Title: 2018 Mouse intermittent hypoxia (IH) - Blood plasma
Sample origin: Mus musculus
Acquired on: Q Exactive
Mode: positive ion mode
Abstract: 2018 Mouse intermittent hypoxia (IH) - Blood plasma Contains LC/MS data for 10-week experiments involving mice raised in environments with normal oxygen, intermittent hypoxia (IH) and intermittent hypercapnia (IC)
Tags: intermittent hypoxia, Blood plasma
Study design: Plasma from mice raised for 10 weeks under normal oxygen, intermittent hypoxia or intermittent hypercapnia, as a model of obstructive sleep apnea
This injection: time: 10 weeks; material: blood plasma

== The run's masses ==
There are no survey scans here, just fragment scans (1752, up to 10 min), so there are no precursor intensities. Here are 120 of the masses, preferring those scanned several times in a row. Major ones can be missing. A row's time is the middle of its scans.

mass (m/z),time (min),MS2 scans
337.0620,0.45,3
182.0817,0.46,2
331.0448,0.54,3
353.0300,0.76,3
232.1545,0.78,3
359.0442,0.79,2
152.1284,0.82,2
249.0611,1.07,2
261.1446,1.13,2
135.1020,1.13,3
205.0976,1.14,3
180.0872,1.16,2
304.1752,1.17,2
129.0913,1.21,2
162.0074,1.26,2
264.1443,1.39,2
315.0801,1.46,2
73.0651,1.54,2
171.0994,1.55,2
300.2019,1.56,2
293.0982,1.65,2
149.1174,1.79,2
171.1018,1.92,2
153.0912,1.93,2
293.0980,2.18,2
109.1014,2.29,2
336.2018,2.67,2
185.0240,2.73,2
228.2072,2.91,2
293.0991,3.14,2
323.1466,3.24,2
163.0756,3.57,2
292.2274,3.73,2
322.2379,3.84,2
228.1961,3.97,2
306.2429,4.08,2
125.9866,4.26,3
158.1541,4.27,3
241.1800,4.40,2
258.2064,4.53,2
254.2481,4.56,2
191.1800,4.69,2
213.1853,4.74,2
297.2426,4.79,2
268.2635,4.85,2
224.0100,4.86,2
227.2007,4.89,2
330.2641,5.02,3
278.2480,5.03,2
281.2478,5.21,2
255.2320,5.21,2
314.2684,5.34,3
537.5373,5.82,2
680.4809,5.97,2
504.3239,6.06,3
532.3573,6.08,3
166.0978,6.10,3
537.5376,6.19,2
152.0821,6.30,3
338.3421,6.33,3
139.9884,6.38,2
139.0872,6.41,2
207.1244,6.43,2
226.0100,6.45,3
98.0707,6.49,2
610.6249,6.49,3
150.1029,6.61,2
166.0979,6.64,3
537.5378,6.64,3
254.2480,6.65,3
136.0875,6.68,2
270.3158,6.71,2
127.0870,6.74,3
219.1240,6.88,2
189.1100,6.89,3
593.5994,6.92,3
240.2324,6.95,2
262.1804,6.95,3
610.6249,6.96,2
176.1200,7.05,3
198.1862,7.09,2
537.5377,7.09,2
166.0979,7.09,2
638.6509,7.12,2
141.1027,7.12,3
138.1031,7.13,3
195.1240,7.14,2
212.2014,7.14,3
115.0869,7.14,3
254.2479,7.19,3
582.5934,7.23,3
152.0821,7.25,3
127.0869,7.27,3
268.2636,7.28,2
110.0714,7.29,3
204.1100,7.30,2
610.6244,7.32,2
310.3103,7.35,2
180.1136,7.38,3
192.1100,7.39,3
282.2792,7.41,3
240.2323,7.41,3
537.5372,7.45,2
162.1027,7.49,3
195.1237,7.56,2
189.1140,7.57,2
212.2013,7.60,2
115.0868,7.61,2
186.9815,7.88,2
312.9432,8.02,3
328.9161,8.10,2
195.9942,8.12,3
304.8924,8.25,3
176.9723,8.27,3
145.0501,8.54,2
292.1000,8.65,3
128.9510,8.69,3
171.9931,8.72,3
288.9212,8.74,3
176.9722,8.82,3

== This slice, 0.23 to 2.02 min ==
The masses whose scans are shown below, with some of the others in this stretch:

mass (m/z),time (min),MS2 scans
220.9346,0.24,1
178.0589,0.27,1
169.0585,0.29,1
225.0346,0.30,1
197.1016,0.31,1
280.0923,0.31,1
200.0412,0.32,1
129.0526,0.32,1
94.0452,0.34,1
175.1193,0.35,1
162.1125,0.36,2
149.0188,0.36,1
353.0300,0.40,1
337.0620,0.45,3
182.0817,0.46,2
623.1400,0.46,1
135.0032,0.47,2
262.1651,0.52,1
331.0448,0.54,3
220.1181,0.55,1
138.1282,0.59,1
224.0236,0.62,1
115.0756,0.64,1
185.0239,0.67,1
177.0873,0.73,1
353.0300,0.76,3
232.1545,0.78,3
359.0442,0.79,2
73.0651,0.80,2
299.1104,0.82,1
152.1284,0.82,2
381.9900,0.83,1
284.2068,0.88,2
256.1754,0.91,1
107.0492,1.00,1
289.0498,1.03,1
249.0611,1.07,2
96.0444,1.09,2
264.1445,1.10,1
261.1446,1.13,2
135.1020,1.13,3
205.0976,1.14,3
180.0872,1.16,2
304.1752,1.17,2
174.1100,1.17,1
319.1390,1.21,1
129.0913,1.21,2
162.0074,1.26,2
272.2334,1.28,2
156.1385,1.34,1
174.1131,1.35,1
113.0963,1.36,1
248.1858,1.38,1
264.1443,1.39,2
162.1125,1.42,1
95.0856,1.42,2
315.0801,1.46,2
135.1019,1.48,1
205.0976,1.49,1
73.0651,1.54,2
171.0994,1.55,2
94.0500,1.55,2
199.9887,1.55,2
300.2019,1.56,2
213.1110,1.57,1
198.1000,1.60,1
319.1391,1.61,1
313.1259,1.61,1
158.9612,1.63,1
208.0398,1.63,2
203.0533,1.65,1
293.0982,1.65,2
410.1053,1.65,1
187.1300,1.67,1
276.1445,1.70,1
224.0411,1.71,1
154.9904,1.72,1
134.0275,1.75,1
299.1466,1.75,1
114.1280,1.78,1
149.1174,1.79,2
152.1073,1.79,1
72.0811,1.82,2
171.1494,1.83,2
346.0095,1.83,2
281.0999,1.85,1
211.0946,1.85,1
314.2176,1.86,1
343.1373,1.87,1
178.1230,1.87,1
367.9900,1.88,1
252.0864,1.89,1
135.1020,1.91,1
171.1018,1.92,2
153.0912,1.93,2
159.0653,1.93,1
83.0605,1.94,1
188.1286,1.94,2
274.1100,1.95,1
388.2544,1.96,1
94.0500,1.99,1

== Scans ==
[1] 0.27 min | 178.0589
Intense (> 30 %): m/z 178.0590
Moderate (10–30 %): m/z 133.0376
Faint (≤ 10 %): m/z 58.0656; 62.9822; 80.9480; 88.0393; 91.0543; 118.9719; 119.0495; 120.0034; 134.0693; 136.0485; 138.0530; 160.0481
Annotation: Likely formula C6H9N3O2 ([M+Na]+, ion C6H9N3NaO2+). Confidence 0.94.
Structure candidates for C6H9N3O2 [M+Na]+, most likely first: 0.19 histidine, NC(Cc1c[nH]cn1)C(=O)O; 0.81 other

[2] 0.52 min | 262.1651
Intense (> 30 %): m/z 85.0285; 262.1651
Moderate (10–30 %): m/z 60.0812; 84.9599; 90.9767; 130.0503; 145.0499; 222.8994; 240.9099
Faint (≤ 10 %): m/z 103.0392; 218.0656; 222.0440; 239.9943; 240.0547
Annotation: Assigned product ions: 145.0499 C6H9O4+, 85.0285 C4H5O2+, 60.0812 C3H10N+. Level 3: CAR 5:0;O | C12H23NO5 | [M+H]+.

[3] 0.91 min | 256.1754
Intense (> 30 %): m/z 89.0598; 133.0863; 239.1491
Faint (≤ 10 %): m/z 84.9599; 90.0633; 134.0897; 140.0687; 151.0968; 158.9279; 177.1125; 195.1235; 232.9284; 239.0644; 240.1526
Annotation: Assigned ions: 239.1491 C10H23O6+, 195.1235 C8H19O5+, 177.1125 C8H17O4+, 151.0968 C6H15O4+, 133.0863 C6H13O3+, 89.0598 C4H9O2+. C10H22O6, seen as [M+NH4]+; assigned to pentaethylene glycol, OCCOCCOCCOCCOCCO. Confidence 0.90.
Structure candidates for C10H22O6 [M+NH4]+, most likely first: 0.90 pentaethylene glycol, OCCOCCOCCOCCOCCO; 0.10 other

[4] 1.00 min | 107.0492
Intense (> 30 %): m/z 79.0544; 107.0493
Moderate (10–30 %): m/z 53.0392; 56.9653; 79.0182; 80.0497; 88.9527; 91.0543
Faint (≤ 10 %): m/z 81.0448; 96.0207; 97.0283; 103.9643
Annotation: Fragment formulas: 79.0544 C6H7+, 79.0182 C5H3O+, 53.0392 C4H5+. Composition C7H7O+; not identified further. Confidence 1.00.

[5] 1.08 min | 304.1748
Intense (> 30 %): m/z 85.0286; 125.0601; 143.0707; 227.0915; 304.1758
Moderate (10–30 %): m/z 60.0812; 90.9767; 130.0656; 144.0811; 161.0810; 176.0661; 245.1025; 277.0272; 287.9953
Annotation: Level 3: CAR 7:1;O2 | C14H25NO6 | [M+H]+. The places of the oxygens and of any double bond are not determined.

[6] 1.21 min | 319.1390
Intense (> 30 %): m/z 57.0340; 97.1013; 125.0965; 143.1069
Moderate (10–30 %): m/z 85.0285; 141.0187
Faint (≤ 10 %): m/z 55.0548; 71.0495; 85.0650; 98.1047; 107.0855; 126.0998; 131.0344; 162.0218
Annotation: Fragments: 143.1069 C8H15O2+, 125.0965 C8H13O+, 97.1013 C7H13+. Composition C14H23O8+; not identified further. Confidence 1.00.

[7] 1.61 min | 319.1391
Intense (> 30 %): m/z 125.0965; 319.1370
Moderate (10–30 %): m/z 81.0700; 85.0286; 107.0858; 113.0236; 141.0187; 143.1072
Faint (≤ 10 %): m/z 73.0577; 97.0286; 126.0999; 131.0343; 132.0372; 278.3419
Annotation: Fragments: 143.1072 C8H15O2+, 125.0965 C8H13O+. Composition C14H23O8+; not identified further. Confidence 0.99.

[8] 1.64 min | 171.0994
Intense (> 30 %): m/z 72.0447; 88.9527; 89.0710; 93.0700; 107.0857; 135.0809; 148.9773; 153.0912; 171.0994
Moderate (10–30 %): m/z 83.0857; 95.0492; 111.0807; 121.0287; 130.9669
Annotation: Composition C7H16NaO3+; not identified further. Another ion of the same compound would help confirm this.

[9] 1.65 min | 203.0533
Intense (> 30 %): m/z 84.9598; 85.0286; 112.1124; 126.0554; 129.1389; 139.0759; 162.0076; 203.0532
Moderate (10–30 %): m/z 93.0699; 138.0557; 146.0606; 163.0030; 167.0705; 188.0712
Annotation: Ion formula probably C6H12NaO6+. This scan alone may not settle the call. Much of the strong signal is not assigned to this ion.

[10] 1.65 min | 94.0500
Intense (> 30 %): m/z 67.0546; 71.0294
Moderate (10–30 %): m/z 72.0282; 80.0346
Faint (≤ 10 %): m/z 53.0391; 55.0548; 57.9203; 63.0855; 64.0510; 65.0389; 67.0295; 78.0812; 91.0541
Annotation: Unknown.

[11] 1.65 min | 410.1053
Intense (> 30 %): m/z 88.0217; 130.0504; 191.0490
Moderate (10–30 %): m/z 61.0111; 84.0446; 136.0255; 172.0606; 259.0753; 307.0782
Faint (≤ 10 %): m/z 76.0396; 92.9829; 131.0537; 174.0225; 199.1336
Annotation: Assigned product ions: 172.0606 C7H10NO4+, 130.0504 C5H8NO3+, 88.0217 C3H6NS+. Likely formula C14H23N3O7S2 ([M+H]+, ion C14H24N3O7S2+). Confidence 0.99.
Structure candidates for C14H23N3O7S2 [M+H]+, most likely first: 0.21 CSCSCC(NC(=O)CCC(NC(C)=O)C(=O)O)C(=O)NCC(=O)O (in silico); 0.08 CSCSCC(NC(=O)C(CCC(=O)O)NC(C)=O)C(=O)NCC(=O)O; 0.71 other

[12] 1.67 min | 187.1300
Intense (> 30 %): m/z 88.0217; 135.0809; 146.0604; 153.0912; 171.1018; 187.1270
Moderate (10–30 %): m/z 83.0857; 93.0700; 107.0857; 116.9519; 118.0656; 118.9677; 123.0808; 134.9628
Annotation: Unassigned.

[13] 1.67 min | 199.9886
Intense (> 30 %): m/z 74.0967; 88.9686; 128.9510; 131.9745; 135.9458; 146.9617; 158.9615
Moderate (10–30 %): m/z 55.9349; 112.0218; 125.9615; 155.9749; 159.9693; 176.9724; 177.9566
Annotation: Reads as inorganic or metal-containing ion. Confidence 0.80.

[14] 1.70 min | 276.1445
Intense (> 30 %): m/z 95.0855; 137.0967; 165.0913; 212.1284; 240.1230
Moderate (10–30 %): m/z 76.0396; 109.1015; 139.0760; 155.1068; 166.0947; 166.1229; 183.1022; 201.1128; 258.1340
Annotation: Peaks explained: 240.1230 C12H18NO4+, 212.1284 C11H18NO3+, 165.0913 C10H13O2+, 137.0967 C9H13O+, 95.0855 C7H11+, 76.0396 C2H6NO2+. Likely formula C12H21NO6 ([M+H]+, ion C12H22NO6+). Confidence 0.98.

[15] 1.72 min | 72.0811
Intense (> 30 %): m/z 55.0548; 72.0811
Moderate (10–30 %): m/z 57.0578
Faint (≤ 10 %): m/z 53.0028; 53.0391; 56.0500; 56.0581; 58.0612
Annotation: Mass differences fit NH3 to 55.0548. Ion formula probably C4H10N+. Confidence 0.87.

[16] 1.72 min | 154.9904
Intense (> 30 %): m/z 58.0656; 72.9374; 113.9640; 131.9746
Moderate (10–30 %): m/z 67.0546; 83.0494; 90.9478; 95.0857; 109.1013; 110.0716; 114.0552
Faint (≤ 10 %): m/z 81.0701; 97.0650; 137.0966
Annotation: Likely iron adduct ion: FeC4H7N2O+. Confidence 0.93.

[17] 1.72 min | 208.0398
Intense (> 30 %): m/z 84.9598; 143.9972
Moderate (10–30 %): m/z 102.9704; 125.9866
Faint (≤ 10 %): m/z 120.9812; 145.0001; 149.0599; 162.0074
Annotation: Likely calcium adduct ion: CaC7H10N3O2+. Confidence 0.80.

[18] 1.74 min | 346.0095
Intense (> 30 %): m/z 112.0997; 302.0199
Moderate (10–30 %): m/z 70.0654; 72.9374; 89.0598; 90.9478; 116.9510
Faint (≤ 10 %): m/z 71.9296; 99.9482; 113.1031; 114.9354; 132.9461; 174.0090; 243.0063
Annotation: Likely iron adduct ion: FeC10H14N2O8+. Confidence 0.66.

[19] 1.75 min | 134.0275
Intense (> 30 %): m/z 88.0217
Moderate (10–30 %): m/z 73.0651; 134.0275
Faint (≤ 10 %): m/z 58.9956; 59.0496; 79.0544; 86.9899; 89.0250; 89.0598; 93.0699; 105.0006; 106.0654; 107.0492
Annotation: Composition C4H8NO2S+; not identified further. Confidence 1.00. Likely class: Carboxylic acids and derivatives. May be an in-source fragment.

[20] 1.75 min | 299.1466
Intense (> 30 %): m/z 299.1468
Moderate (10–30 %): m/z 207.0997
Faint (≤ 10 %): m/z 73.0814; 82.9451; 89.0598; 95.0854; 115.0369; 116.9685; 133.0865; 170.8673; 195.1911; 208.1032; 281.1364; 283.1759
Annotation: Assigned ions: 207.0997 C10H16NaO3+, 115.0369 C3H8NaO3+, 89.0598 C4H9O2+. Likely formula C13H24O6 ([M+Na]+, ion C13H24NaO6+). Confidence 0.91.

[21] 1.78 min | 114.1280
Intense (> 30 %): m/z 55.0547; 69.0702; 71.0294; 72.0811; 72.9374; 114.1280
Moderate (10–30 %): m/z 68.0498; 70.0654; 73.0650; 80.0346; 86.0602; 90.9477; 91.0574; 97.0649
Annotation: Mass differences fit C3H6 to 72.0811, C2H7N to 69.0702, C3H9N to 55.0547. Assigned product ions: 72.0811 C4H10N+, 70.0654 C4H8N+, 69.0702 C5H9+, 55.0547 C4H7+. Likely formula C7H15N ([M+H]+, ion C7H16N+).

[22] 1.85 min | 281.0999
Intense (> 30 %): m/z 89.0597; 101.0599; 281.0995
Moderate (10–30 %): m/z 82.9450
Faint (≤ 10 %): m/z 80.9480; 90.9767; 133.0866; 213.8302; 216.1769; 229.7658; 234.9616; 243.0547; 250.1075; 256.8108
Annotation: Ion formula probably C12H18NaO6+. Another ion of the same compound would help confirm this.

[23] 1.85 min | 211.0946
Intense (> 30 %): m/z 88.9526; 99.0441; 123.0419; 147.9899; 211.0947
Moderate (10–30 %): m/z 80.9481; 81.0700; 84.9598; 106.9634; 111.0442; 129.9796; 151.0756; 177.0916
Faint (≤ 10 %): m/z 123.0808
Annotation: Ion formula probably C9H16NaO4+. The call may need more than this one scan.

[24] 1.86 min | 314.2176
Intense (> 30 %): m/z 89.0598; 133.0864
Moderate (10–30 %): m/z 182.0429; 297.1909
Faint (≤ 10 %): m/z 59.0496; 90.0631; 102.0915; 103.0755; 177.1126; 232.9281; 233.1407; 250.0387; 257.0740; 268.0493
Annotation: Fragments: 297.1909 C13H29O7+, 133.0864 C6H13O3+, 89.0598 C4H9O2+. Likely formula C13H28O7 ([M+NH4]+, ion C13H32NO7+). Confidence 0.96. Likely class: Organooxygen compounds.

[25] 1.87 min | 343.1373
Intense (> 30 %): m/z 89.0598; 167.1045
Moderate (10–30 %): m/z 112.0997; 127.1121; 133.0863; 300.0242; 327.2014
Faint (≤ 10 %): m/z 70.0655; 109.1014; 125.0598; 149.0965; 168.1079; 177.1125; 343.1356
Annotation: Mass differences fit C6H8O6 to 167.1045. Fragments: 167.1045 C8H16NaO2+, 133.0863 C6H13O3+, 89.0598 C4H9O2+. Likely formula C14H24O8 ([M+Na]+, ion C14H24NaO8+). Confidence 0.81.

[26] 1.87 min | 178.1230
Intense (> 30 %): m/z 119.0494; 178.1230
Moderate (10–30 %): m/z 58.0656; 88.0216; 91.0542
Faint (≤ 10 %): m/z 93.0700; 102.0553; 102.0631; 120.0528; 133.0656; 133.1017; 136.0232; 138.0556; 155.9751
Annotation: Mass differences fit C3H9N to 119.0494. Composition C11H16NO+; not identified further. This scan alone may not settle the call. Confidence 0.98.
Structure candidates for C11H16NO [M]+, most likely first: 0.36 trimethyl(phenacyl)azanium, C[N+](C)(C)CC(=O)c1ccccc1; 0.13 (2-formylphenyl)methyl-trimethylazanium, C[N+](C)(C)Cc1ccccc1C=O; 0.09 (3-formylphenyl)methyl-trimethylazanium, C[N+](C)(C)Cc1cccc(C=O)c1; 0.03 (4-formylphenyl)methyl-trimethylazanium, C[N+](C)(C)Cc1ccc(C=O)cc1; 0.39 other

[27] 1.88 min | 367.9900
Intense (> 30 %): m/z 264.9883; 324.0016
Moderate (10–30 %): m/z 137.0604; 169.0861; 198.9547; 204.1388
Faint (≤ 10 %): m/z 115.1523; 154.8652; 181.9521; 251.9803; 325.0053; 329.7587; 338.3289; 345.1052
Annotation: Likely iron adduct ion: FeC9H14NO11+. This scan alone may not settle the call. Confidence 0.53.

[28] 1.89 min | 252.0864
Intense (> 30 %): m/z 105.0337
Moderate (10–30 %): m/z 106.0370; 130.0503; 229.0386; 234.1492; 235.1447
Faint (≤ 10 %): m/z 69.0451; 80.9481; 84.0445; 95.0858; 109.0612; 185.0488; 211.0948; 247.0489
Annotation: Low-mass fragments fit 130.0503 C5H8NO3+, 84.0445 C4H6NO+. Candidate ion formulas, none certain: C12H14NO5+ 0.30.

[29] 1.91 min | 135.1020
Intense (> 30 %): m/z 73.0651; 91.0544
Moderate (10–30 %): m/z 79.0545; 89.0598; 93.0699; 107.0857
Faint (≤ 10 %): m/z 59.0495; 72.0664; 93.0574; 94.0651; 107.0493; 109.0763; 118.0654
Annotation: Mass differences fit C2H6O to 89.0598. Assigned ions: 89.0598 C4H9O2+, 73.0651 C4H9O+, 59.0495 C3H7O+. Tentatively 2-(2-Ethoxyethoxy)ethanol, CCOCCOCCO or a related isomer (C6H14O3, [M+H]+).

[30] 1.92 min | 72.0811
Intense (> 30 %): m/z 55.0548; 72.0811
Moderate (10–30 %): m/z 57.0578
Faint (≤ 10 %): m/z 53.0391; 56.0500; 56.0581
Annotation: Mass differences fit NH3 to 55.0548. Composition C4H10N+; not identified further. Confidence 1.00.

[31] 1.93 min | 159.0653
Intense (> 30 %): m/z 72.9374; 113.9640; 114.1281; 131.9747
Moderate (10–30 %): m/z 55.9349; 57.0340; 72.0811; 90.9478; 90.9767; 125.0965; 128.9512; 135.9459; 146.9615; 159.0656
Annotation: Composition C7H11O4+; not identified further. May be an in-source fragment. Much of the strong signal is not assigned to this ion.

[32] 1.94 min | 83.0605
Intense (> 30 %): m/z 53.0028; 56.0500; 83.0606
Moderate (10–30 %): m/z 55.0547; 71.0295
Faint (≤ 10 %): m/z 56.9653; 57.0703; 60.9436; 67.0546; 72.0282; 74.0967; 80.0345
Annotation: Mass differences fit HCN to 56.0500. Likely formula C4H6N2 ([M+H]+, ion C4H7N2+).

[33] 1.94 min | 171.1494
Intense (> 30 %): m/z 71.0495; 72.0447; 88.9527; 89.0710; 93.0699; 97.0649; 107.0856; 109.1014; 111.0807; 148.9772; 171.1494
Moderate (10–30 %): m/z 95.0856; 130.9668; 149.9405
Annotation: Assigned ions: 109.1014 C8H13+, 89.0710 C3H9N2O+. Likely formula C9H18N2O ([M+H]+, ion C9H19N2O+). Confidence 0.79.

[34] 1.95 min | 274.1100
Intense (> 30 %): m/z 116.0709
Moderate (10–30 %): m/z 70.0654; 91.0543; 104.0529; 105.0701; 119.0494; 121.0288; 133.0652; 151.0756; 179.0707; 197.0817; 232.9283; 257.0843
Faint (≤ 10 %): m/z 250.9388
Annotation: Mass differences fit NH3 to 257.0843. Ion formula probably C12H20NO4S+. This scan alone may not settle the call. Confidence 0.69.

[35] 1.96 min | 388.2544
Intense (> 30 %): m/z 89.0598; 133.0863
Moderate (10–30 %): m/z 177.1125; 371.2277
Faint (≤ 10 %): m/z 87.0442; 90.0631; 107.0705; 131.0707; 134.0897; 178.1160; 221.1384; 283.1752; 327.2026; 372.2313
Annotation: Mass differences fit NH3 to 371.2277. Assigned product ions: 371.2277 C16H35O9+, 177.1125 C8H17O4+, 133.0863 C6H13O3+, 89.0598 C4H9O2+. [M+NH4]+ of C16H34O9, probably Octaethylene glycol, OCCOCCOCCOCCOCCOCCOCCOCCO. Confidence 0.90. Likely class: Organooxygen compounds.
Structure candidates for C16H34O9 [M+NH4]+, most likely first: 0.90 Octaethylene glycol, OCCOCCOCCOCCOCCOCCOCCOCCO; 0.10 other

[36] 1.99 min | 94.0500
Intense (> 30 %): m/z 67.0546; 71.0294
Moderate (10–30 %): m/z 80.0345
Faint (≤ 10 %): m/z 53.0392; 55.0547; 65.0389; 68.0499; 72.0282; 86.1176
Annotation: Not annotated.

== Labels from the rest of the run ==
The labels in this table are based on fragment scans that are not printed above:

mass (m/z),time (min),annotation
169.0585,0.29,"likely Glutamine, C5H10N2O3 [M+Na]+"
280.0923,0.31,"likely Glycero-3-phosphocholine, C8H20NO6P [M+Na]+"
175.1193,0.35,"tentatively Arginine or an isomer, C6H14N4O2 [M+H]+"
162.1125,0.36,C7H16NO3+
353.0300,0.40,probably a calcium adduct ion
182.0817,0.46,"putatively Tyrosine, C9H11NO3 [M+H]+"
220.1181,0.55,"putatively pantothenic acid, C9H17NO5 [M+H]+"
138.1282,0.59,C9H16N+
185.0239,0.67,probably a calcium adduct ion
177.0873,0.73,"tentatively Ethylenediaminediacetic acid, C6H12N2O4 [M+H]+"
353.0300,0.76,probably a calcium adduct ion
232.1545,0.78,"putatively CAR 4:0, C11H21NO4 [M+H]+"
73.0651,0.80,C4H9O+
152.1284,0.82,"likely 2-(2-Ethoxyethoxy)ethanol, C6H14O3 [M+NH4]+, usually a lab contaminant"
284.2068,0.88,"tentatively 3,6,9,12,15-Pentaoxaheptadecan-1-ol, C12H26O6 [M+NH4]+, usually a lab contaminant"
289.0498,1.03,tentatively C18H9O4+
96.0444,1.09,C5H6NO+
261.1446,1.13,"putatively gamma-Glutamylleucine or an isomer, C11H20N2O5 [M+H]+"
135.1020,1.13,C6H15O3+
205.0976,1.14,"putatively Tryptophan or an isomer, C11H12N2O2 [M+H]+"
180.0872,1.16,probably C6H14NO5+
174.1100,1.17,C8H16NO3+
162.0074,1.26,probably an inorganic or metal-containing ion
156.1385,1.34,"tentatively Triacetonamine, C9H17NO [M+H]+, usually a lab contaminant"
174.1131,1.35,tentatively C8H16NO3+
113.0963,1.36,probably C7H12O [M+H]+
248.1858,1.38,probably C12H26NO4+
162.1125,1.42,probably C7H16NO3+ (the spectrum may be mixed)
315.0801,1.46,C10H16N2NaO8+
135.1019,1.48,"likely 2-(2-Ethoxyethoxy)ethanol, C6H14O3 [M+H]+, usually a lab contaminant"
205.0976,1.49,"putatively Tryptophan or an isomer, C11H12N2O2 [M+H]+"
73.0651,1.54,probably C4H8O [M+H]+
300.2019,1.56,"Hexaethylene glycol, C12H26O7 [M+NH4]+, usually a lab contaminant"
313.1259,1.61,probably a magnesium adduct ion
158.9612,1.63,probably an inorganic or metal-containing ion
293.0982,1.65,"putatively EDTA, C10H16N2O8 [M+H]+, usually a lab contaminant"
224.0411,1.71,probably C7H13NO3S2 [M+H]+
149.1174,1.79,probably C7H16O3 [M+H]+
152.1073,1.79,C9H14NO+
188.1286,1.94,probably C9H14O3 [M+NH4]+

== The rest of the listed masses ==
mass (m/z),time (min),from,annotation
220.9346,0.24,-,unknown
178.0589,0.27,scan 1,probably C6H9N3O2 [M+Na]+
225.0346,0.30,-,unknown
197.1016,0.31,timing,probably [M+Na]+ of the molecule that gives 175.1193 (tentatively Arginine or an isomer)
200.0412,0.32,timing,probably [M+2Na-H]+ of the molecule that gives 178.0589 (C6H9N3O2)
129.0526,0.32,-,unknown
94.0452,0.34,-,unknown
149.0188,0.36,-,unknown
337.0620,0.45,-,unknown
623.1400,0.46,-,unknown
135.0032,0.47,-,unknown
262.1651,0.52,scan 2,"CAR 5:0;O, C12H23NO5 [M+H]+"
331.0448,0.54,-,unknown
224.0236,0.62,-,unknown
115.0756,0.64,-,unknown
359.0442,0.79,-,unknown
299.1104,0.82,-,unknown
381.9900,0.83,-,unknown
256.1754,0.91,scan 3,"pentaethylene glycol, C10H22O6 [M+NH4]+, usually a lab contaminant"
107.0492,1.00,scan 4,C7H7O+
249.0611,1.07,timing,probably [M+2Na-H]+ of the molecule that gives 205.0976 (putatively Tryptophan or an isomer)
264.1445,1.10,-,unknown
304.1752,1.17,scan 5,"CAR 7:1;O2, C14H25NO6 [M+H]+"
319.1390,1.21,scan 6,C14H23O8+
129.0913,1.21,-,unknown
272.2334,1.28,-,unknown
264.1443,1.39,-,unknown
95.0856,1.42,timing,probably [M+H-H2O]+ of the molecule that gives 113.0963 (C7H12O)
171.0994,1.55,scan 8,probably C7H16NaO3+
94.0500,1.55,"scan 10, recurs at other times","unknown (perhaps background, or a peak's tail)"
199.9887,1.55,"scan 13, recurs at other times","probably an inorganic or metal-containing ion (perhaps background, or a peak's tail)"
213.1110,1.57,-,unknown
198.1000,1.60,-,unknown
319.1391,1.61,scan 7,C14H23O8+
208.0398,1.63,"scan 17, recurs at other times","probably a calcium adduct ion (perhaps background, or a peak's tail)"
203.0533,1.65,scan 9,tentatively C6H12NaO6+ (the spectrum may be mixed)
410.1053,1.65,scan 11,probably C14H23N3O7S2 [M+H]+
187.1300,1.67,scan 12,unknown
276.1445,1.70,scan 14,probably C12H21NO6 [M+H]+
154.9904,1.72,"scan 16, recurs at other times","probably an iron adduct ion (perhaps background, or a peak's tail)"
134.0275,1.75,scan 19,C4H8NO2S+
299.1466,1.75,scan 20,probably C13H24O6 [M+Na]+
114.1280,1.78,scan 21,probably C7H15N [M+H]+
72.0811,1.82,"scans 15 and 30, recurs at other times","tentatively C4H10N+ (perhaps background, or a peak's tail)"
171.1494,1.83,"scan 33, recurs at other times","probably C9H18N2O [M+H]+ (perhaps background, or a peak's tail)"
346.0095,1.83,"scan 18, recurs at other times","probably an iron adduct ion (perhaps background, or a peak's tail)"
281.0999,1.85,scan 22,tentatively C12H18NaO6+
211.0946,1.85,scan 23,tentatively C9H16NaO4+
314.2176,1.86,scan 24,probably C13H28O7 [M+NH4]+
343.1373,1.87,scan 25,probably C14H24O8 [M+Na]+
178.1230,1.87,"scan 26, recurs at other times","probably C11H16NO+ (perhaps background, or a peak's tail)"
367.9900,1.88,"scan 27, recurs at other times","probably an iron adduct ion (perhaps background, or a peak's tail)"
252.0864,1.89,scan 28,unknown
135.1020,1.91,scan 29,"tentatively 2-(2-Ethoxyethoxy)ethanol or an isomer, C6H14O3 [M+H]+, usually a lab contaminant"
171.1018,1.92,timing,probably [M+H]+ of the molecule that gives 188.1286 (C9H14O3)
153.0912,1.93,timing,probably [M+H-H2O]+ of the molecule that gives 188.1286 (C9H14O3)
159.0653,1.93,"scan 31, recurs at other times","probably C7H11O4+ (the spectrum may be mixed) (perhaps background, or a peak's tail)"
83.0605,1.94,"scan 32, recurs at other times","probably C4H6N2 [M+H]+ (perhaps background, or a peak's tail)"
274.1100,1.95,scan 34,tentatively C12H20NO4S+
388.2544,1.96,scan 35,"likely Octaethylene glycol, C16H34O9 [M+NH4]+, usually a lab contaminant"
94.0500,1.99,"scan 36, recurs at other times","unknown (perhaps background, or a peak's tail)"

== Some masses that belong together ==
- At 0.27 min, 2 masses probably come from one molecule, C6H9N3O2: 178.0589 [M+Na]+ and 200.0412 [M+2Na-H]+.
- At 0.35 min, 2 masses probably come from one molecule, tentatively Arginine or an isomer (C6H14N4O2): 175.1193 [M+H]+ and 197.1016 [M+Na]+.
- At 1.14 min, 2 masses probably come from one molecule, putatively Tryptophan or an isomer (C11H12N2O2): 205.0976 [M+H]+ and 249.0611 [M+2Na-H]+.
- At 1.36 min, 2 masses probably come from one molecule, C7H12O: 113.0963 [M+H]+ and 95.0856 [M+H-H2O]+.
- At 1.94 min, 3 masses probably come from one molecule, C9H14O3: 188.1286 [M+NH4]+, 171.1018 [M+H]+ and 153.0912 [M+H-H2O]+.